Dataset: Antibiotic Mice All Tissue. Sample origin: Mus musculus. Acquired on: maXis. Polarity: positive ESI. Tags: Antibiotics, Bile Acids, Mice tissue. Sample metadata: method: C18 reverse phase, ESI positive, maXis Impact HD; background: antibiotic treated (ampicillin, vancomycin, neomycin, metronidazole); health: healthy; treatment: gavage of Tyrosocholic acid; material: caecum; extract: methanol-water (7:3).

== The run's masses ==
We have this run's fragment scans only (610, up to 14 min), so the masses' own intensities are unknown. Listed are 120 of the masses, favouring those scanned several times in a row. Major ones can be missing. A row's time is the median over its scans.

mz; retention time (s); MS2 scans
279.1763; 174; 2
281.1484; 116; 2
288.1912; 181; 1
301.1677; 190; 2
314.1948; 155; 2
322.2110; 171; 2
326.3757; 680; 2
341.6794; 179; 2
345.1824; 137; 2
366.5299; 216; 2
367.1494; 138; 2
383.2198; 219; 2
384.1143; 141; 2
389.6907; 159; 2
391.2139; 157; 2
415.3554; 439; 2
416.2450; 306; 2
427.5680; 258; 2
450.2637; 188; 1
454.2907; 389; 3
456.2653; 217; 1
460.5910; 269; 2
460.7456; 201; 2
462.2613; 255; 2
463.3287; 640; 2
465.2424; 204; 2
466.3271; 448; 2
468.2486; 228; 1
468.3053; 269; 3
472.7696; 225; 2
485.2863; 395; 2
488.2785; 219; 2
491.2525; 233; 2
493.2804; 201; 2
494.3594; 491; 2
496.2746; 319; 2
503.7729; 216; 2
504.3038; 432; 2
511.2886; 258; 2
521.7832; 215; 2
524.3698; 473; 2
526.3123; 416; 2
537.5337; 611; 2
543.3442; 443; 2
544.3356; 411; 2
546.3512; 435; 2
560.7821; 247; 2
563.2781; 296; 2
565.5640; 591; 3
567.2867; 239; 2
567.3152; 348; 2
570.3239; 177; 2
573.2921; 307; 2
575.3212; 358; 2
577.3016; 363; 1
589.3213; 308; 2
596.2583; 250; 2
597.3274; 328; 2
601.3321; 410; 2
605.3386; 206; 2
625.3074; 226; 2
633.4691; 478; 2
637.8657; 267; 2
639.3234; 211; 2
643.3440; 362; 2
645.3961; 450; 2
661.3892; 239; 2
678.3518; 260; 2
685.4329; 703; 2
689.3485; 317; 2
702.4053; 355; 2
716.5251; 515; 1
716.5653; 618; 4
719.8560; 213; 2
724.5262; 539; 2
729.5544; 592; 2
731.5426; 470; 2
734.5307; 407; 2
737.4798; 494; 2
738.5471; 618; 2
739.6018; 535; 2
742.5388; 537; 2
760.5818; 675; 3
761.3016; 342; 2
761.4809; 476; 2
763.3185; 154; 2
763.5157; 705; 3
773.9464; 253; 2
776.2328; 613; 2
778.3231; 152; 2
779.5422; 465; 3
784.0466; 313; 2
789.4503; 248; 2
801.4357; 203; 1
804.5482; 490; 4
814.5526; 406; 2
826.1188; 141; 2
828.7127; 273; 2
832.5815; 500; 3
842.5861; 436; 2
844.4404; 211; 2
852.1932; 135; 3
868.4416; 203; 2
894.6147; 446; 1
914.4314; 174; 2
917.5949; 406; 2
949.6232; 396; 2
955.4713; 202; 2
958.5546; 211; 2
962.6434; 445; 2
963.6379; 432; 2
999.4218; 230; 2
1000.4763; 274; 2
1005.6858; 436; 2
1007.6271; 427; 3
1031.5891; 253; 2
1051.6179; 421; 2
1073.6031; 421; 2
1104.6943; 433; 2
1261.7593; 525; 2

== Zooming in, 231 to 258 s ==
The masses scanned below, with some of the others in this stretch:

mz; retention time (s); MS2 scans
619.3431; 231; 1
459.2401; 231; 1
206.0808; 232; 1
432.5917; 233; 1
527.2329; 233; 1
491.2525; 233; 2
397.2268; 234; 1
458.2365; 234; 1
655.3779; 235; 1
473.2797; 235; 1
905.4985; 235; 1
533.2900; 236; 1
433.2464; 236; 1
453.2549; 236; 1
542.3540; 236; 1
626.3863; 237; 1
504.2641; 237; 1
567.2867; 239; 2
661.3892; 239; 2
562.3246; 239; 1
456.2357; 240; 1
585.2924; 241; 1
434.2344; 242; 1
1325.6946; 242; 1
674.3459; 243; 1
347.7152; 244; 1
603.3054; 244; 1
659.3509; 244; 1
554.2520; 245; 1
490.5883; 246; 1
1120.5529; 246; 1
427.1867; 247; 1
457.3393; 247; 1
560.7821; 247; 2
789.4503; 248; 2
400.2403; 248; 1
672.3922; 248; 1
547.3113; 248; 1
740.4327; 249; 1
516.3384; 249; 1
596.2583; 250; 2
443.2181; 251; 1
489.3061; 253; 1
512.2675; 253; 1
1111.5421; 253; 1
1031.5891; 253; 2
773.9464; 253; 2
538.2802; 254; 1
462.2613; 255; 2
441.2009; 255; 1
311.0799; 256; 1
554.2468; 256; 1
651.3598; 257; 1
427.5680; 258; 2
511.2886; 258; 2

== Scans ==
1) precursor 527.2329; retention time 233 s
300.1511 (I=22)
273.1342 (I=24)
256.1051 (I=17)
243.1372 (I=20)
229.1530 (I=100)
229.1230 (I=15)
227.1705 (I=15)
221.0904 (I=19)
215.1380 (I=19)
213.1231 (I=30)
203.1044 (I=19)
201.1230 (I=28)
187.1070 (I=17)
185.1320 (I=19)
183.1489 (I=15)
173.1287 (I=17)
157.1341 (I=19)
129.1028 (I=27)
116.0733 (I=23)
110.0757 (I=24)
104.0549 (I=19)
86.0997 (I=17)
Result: Small ions: 157.1341 C8H17N2O+, 129.1028 C6H13N2O+.

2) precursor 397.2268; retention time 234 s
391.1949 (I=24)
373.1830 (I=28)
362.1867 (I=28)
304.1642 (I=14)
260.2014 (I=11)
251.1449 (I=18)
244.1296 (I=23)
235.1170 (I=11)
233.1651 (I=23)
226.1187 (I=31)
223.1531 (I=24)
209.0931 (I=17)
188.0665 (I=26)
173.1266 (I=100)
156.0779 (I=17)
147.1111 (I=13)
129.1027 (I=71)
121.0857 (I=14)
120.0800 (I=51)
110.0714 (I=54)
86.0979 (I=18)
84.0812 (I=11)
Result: Small ions: 129.1027 C6H13N2O+, 84.0812 C5H10N+.

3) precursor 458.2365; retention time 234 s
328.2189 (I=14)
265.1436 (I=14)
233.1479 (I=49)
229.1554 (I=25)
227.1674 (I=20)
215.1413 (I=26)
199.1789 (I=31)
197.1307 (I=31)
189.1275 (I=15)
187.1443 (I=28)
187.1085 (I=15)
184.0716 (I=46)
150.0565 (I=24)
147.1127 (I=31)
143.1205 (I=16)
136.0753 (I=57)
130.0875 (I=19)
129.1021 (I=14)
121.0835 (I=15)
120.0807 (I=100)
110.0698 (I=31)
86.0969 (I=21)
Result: Small ions: 129.1021 C6H13N2O+, 86.0969 C5H12N+.

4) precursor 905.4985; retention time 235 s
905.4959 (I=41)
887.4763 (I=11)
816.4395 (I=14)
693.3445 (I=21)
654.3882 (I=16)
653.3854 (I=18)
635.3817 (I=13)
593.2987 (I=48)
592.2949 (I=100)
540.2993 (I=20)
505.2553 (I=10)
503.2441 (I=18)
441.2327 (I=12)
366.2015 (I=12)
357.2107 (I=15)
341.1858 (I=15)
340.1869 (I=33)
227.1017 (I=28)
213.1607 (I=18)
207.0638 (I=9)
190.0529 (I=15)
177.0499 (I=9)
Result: Ion formula probably C43H69N8O13+.
Annotated peaks:
177.0499 C5H9N2O5+
207.0638 C11H11O4+
227.1017 C10H15N2O4+
341.1858 C20H25N2O3+
816.4395 C41H62N5O12+
905.4959 precursor

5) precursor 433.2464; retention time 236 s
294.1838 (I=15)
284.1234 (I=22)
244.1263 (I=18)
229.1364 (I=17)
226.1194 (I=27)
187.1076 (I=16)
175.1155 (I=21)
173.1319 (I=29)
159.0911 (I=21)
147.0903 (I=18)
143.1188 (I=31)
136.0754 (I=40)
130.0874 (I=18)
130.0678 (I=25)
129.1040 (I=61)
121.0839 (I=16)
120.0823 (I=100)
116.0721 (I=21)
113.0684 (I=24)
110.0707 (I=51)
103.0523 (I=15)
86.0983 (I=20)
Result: Small ions: 173.1319 C13H17+, 159.0911 C10H11N2+, 110.0707 C5H8N3+. Possible markers: 159.0911 (tryptophan immonium), 110.0707 (histidine immonium).

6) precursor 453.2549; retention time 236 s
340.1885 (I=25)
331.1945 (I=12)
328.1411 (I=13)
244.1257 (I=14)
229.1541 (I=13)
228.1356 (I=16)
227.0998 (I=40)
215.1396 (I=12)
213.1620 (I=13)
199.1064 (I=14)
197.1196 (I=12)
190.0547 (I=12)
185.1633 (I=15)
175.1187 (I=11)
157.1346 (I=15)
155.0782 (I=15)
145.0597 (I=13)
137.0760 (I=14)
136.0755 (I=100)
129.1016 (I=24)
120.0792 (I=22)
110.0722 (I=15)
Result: Small ions: 145.0597 C5H9N2O3+, 136.0755 C8H10NO+. Possible markers: 136.0755 (tyrosine immonium).

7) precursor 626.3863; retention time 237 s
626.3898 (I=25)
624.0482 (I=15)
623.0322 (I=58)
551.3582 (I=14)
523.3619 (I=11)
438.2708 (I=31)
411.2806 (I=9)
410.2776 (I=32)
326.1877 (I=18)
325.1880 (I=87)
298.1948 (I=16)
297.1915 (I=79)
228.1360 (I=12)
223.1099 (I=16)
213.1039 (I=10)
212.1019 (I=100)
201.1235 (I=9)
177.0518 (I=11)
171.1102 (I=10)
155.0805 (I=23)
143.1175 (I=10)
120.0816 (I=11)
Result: [M+H]+ of C29H51N7O8; a weak lead is CCC(C)C(NC(=O)CNC(=O)C(CC(C)C)NC(=O)C1CCCN1)C(=O)NC(C(=O)NCC(=O)NCC(=O)O)C(C)CC or something close to it. Class: Polypeptides.
Annotated peaks:
143.1175 C7H15N2O+
155.0805 C7H11N2O2+
177.0518 C6H5N6O+
201.1235 C9H17N2O3+
212.1019 C9H14N3O3+
438.2708 C21H36N5O5+
523.3619 C26H47N6O5+
626.3898 precursor

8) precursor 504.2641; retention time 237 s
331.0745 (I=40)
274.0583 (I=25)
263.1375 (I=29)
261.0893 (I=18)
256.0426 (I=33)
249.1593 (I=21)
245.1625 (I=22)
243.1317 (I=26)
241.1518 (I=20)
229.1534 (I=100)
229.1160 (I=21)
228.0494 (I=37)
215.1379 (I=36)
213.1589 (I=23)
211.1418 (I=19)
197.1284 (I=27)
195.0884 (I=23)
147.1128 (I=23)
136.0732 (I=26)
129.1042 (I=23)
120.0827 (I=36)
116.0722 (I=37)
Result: No annotation.

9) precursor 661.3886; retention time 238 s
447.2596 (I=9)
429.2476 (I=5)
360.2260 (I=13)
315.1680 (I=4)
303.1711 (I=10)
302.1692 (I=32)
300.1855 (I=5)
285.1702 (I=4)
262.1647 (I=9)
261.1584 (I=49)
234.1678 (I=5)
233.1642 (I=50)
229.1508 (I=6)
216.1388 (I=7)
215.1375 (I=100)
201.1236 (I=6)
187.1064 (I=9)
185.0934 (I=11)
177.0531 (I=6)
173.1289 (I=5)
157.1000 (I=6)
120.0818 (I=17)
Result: C33H53N6O8+; most likely C33H52N6O8 as [M+H]+. No structure assigned.
Chance of each structure for C33H52N6O8 [M+H]+:
0.09 CC(C)CC(NC(=O)C(N)Cc1ccccc1)C(=O)NC(C(=O)NC(CO)C(=O)N1CCCC1C(=O)NC(C(=O)O)C(C)C)C(C)C (in silico)
0.05 CCC(C)C(NC(=O)C(N)Cc1ccccc1)C(=O)NC(C(=O)NC(CO)C(=O)N1CCCC1C(=O)NC(C(=O)O)C(C)C)C(C)C (in silico)
0.86 not listed
Annotated peaks:
157.1000 C12H13+
173.1289 C8H17N2O2+
185.0934 C11H11N3+•
187.1064 C8H15N2O3+
201.1236 C9H17N2O3+
215.1375 C10H19N2O3+
233.1642 C14H21N2O+
261.1584 C15H21N2O2+
300.1855 C9H26N5O6+
302.1692 C13H24N3O5+
447.2596 C23H35N4O5+

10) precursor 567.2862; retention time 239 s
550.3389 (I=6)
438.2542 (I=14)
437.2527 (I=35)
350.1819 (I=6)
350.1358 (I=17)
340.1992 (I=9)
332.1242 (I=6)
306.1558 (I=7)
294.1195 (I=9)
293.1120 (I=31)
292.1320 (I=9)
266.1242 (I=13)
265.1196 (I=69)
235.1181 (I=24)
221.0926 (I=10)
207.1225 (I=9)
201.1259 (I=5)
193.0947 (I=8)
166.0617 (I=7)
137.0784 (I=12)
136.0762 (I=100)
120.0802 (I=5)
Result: Small ions: 136.0762 C8H10NO+. Possible markers: 136.0762 (tyrosine immonium).

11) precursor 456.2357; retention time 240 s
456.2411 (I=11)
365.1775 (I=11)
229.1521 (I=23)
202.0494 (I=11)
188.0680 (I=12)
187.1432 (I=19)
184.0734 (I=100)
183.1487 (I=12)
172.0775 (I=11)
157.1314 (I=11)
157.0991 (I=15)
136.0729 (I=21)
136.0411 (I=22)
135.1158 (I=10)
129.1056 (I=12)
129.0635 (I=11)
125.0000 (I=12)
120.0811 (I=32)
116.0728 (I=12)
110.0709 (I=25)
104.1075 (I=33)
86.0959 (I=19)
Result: Small ions: 135.1158 C10H15+, 104.1075 C5H14NO+, 86.0959 C5H12N+. Possible markers: 104.1075 (choline).

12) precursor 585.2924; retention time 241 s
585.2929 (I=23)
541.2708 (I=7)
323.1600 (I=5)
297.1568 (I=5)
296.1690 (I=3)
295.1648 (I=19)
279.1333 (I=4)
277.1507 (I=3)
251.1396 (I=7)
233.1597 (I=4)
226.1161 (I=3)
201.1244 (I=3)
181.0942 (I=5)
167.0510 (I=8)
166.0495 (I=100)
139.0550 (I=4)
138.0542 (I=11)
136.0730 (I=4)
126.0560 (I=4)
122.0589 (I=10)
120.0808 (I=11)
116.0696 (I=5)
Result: Small ions: 116.0696 C5H10NO2+.

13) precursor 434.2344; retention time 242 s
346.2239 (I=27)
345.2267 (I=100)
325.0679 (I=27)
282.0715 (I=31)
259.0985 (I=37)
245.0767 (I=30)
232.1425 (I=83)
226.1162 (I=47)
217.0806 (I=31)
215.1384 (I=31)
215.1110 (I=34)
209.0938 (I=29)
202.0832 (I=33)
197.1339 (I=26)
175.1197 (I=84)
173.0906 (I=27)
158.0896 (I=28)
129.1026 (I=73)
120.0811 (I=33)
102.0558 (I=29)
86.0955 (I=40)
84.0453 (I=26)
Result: Small ions: 129.1026 C6H13N2O+, 86.0955 C5H12N+. Possible markers: 86.0955 (leucine or isoleucine immonium).

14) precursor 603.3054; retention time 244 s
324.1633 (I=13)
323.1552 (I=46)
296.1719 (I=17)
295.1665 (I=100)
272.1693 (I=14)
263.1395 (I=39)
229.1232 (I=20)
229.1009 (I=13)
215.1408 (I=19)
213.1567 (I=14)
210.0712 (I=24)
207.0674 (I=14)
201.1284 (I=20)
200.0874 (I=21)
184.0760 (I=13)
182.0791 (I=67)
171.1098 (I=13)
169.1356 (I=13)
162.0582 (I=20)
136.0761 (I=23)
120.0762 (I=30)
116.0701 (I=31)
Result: Small ions: 136.0761 C8H10NO+, 116.0701 C5H10NO2+. Possible markers: 136.0761 (tyrosine immonium).

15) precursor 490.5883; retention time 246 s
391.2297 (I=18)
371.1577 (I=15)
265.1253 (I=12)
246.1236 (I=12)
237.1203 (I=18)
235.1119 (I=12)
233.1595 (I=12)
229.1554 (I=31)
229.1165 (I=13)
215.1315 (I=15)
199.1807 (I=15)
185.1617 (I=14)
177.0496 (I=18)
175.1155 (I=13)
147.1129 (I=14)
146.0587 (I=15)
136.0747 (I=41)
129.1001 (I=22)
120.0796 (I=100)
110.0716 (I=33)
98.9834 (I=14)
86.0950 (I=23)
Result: Not annotated.

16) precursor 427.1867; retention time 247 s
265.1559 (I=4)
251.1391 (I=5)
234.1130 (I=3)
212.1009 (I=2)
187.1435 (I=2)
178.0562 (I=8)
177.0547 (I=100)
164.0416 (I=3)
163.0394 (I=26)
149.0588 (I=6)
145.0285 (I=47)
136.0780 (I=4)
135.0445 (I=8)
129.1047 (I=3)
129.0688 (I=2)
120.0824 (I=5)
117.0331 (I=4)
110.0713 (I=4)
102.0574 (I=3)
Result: C23H27N2O6+; most likely C23H26N2O6 as [M+H]+. No structure assigned.
Chance of each structure for C23H26N2O6 [M+H]+:
0.20 COc1cc(C=CC(=O)NCCCCNC(=O)C=Cc2ccc(O)c(O)c2)ccc1O (in silico)
0.80 not listed
Annotated peaks:
135.0445 C8H7O2+
145.0285 C9H5O2+
149.0588 C9H9O2+
163.0394 C9H7O3+
177.0547 C10H9O3+
251.1391 C13H19N2O3+

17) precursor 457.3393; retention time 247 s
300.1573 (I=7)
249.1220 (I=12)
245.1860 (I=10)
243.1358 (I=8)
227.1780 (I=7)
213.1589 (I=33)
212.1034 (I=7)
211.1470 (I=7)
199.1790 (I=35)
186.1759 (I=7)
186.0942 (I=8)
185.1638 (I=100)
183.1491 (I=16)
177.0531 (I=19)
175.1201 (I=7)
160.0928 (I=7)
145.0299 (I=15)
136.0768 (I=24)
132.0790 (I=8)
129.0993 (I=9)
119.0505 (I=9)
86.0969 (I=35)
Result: Ion formula probably C23H45N4O5+. This scan alone may not settle the call.
Annotated peaks:
86.0969 C5H12N+
183.1491 C10H19N2O+
185.1638 C10H21N2O+
199.1790 C11H23N2O+
211.1470 C16H19+
212.1034 C9H14N3O3+
213.1589 C11H21N2O2+
227.1780 C17H23+
245.1860 C12H25N2O3+
249.1220 C13H17N2O3+

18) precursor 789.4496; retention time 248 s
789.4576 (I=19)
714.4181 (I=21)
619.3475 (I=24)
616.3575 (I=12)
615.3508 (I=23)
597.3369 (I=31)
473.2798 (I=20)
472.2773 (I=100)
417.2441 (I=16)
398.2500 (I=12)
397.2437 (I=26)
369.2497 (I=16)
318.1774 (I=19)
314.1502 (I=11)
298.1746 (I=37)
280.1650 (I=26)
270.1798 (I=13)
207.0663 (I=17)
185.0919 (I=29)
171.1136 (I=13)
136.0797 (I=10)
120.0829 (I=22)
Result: C38H61N8O10+; most likely C38H60N8O10 as [M+H]+. No structure assigned.
Annotated peaks:
185.0919 C8H13N2O3+
207.0663 C12H7N4+
270.1798 C13H24N3O3+
280.1650 C14H22N3O3+
298.1746 C14H24N3O4+
314.1502 C17H20N3O3+
318.1774 C12H24N5O5+
616.3575 C33H50N3O8+
714.4181 C36H56N7O8+
789.4576 precursor

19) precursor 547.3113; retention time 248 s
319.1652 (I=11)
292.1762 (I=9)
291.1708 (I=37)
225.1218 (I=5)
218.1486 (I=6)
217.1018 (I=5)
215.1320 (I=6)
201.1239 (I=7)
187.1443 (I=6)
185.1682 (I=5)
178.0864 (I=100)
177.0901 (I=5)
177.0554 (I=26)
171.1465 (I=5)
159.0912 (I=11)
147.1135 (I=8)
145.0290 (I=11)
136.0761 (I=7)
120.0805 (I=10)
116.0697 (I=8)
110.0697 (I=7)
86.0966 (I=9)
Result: C28H43N4O7+; most likely C28H42N4O7 as [M+H]+. No structure assigned. This scan alone may not settle the call.
Annotated peaks:
86.0966 C5H12N+
116.0697 C5H10NO2+
136.0761 C8H10NO+
145.0290 C9H5O2+
159.0912 C10H11N2+
177.0901 C11H13O2+
178.0864 C10H12NO2+
187.1443 C9H19N2O2+
201.1239 C9H17N2O3+
217.1018 C17H13+
218.1486 C9H20N3O3+
225.1218 C11H17N2O3+
291.1708 C16H23N2O3+
319.1652 C17H23N2O4+

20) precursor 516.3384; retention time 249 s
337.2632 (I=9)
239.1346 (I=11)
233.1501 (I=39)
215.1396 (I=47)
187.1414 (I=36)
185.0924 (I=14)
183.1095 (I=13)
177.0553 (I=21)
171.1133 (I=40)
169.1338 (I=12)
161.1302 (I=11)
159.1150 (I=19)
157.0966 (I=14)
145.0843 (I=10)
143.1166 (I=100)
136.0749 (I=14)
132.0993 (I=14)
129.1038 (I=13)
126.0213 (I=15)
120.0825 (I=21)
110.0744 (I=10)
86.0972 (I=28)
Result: Ion formula probably C24H46N5O7+.
Annotated peaks:
86.0972 C5H12N+
136.0749 C8H10NO+
157.0966 C7H13N2O2+
169.1338 C9H17N2O+
171.1133 C8H15N2O2+
185.0924 C8H13N2O3+
215.1396 C10H19N2O3+
233.1501 C10H21N2O4+
239.1346 C7H19N4O5+
337.2632 C23H33N2+

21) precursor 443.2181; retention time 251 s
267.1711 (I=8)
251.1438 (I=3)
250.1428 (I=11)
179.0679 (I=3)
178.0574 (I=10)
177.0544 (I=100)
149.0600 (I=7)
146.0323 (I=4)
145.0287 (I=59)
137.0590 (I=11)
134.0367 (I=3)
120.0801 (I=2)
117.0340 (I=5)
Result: Composition C24H31N2O6+; not identified further.
Annotated peaks:
117.0340 C8H5O+
137.0590 C8H9O2+
145.0287 C9H5O2+
149.0600 C9H9O2+
177.0544 C10H9O3+
250.1428 C14H20NO3+
267.1711 C14H23N2O3+

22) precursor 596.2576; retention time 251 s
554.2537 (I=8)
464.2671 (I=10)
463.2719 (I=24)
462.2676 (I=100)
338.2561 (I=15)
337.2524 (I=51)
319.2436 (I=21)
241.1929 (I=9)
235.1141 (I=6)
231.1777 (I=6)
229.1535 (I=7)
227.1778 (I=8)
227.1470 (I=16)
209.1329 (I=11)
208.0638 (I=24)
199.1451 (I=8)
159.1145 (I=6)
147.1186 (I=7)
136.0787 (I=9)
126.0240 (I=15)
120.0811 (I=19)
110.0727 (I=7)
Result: [M+H]+ of C26H45NO10S2; a weak lead is 3-Sulfocholyltaurine, CC(CCC(=O)NCCS(=O)(=O)O)C1CCC2C3C(O)CC4CC(OS(=O)(=O)O)CCC4(C)C3CC(O)C12C or something close to it.
Chance of each structure for C26H45NO10S2 [M+H]+:
0.40 3-Sulfocholyltaurine, CC(CCC(=O)NCCS(=O)(=O)O)C1CCC2C3C(O)CC4CC(OS(=O)(=O)O)CCC4(C)C3CC(O)C12C
0.13 CC(CCC(=O)NCCS(=O)(=O)O)C1CCC2C3C(OS(=O)(=O)O)CC4CC(O)CCC4(C)C3CC(O)C12C
0.06 CC(CCC(=O)NCCS(=O)(=O)O)C1CCC2C3C(OS(=O)(=O)O)C(O)C4CC(O)CCC4(C)C3CCC12C
0.41 not listed
Annotated peaks:
136.0787 C5H14NOS+
208.0638 C7H14NO4S+
209.1329 C16H17+
227.1470 C13H23OS+
227.1778 C17H23+
231.1777 C13H27OS+
235.1141 C14H19OS+
319.2436 C21H35S+
337.2524 C24H33O+
464.2671 C22H42NO7S+

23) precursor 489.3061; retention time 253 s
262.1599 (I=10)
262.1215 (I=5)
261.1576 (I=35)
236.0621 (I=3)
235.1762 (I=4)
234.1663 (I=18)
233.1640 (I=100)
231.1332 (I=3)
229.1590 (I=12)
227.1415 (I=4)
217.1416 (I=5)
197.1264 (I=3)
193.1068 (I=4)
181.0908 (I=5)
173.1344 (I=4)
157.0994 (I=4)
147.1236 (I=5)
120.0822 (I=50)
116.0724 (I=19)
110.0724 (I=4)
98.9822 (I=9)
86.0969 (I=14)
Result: C26H41N4O5+; most likely C26H40N4O5 as [M+H]+. No structure assigned. Class: Polypeptides.
Annotated peaks:
86.0969 C5H12N+
147.1236 C5H15N4O+
229.1590 C16H21O+
233.1640 C14H21N2O+
261.1576 C15H21N2O2+
262.1215 C18H16NO+

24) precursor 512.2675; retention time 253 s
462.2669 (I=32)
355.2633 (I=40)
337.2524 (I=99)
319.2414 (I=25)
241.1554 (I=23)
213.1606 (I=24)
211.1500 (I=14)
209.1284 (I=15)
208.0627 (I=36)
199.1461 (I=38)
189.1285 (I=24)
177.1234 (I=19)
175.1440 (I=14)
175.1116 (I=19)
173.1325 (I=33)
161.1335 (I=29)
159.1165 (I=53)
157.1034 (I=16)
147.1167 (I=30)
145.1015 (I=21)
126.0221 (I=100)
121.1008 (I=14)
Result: C26H42NO7S+; most likely C26H41NO7S as [M+H]+. No structure assigned. This scan alone may not settle the call.
Annotated peaks:
121.1008 C9H13+
126.0221 C2H8NO3S+
145.1015 C11H13+
147.1167 C11H15+
157.1034 C9H17S+
159.1165 C12H15+
173.1325 C13H17+
175.1116 C12H15O+
208.0627 C7H14NO4S+
211.1500 C13H23S+
319.2414 C24H31+
337.2524 C24H33O+
355.2633 C24H35O2+

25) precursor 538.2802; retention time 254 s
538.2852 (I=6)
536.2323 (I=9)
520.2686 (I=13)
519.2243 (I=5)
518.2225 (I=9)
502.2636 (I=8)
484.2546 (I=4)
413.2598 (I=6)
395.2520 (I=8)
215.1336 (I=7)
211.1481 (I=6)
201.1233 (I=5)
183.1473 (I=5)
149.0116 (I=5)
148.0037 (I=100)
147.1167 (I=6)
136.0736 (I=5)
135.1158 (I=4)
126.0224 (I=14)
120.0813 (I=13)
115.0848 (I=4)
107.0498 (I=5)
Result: Composition C26H45NNaO7S+; not identified further.
Annotated peaks:
107.0498 C7H7O+
126.0224 C2H8NO3S+
135.1158 C10H15+
136.0736 C6H11NNaO+
147.1167 C11H15+
148.0037 C2H7NNaO3S+
201.1233 C12H18NaO+
520.2686 C26H43NNaO6S+
538.2852 precursor

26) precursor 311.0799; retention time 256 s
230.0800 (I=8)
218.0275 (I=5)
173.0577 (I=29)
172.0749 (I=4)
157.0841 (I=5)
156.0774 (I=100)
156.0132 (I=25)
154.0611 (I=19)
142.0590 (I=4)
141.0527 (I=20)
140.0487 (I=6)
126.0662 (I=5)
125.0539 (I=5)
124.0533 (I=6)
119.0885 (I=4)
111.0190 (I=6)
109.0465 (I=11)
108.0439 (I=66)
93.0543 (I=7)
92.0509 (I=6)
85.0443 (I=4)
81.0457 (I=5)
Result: [M+H]+ of C12H14N4O4S, probably Sulfadimethoxine, COc1cc(NS(=O)(=O)c2ccc(N)cc2)nc(OC)n1. Class: Benzene and substituted derivatives.
Chance of each structure for C12H14N4O4S [M+H]+:
0.76 Sulfadimethoxine, COc1cc(NS(=O)(=O)c2ccc(N)cc2)nc(OC)n1
0.08 Sulfadoxine, COc1ncnc(NS(=O)(=O)c2ccc(N)cc2)c1OC
0.07 sulphamoprine, COc1cc(OC)nc(NS(=O)(=O)c2ccc(N)cc2)n1
0.09 not listed
Annotated peaks:
93.0543 C3H9O3+
108.0439 C6H6NO+
111.0190 C4H3N2O2+
126.0662 C5H8N3O+
141.0527 C5H7N3O2+•
154.0611 C6H8N3O2+
172.0749 C11H10NO+
173.0577 C9H7N3O+•
218.0275 C11H8NO2S+

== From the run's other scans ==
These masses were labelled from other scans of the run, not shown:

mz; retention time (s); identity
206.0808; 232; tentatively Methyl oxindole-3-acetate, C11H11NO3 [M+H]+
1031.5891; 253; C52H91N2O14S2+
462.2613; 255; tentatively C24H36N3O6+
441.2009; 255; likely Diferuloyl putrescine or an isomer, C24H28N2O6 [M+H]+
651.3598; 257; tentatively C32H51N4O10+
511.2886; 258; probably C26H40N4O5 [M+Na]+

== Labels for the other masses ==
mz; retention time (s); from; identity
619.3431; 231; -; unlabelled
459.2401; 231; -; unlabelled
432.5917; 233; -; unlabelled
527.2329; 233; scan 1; unlabelled
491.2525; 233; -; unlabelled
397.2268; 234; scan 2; unlabelled
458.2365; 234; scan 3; unlabelled
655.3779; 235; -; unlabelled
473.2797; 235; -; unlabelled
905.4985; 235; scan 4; tentatively C43H69N8O13+
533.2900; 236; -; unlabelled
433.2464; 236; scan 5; unlabelled
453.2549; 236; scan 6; unlabelled
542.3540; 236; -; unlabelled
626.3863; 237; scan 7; tentatively CCC(C)C(NC(=O)CNC(=O)C(CC(C)C)NC(=O)C1CCCN1)C(=O)NC(C(=O)NCC(=O)NCC(=O)O)C(C)CC or an isomer, C29H51N7O8 [M+H]+
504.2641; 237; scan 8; unlabelled
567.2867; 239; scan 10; unlabelled
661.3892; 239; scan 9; probably C33H52N6O8 [M+H]+
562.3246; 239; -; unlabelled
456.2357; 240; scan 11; unlabelled
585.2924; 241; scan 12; unlabelled
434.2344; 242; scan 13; unlabelled
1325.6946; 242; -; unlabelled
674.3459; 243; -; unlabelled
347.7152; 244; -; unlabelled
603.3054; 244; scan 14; unlabelled
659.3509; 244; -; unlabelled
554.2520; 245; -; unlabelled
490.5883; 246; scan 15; unlabelled
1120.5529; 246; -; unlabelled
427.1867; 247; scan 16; probably C23H26N2O6 [M+H]+
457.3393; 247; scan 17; tentatively C23H45N4O5+
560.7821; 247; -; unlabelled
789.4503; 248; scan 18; probably C38H60N8O10 [M+H]+
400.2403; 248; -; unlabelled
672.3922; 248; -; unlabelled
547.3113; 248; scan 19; probably C28H42N4O7 [M+H]+
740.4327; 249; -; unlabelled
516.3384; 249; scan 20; tentatively C24H46N5O7+
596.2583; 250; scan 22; tentatively 3-Sulfocholyltaurine or an isomer, C26H45NO10S2 [M+H]+
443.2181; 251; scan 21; C24H31N2O6+
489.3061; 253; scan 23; probably C26H40N4O5 [M+H]+
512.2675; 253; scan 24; probably C26H41NO7S [M+H]+
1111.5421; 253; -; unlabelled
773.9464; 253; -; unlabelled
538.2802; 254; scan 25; C26H45NNaO7S+
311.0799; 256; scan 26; likely Sulfadimethoxine, C12H14N4O4S [M+H]+, often an added standard
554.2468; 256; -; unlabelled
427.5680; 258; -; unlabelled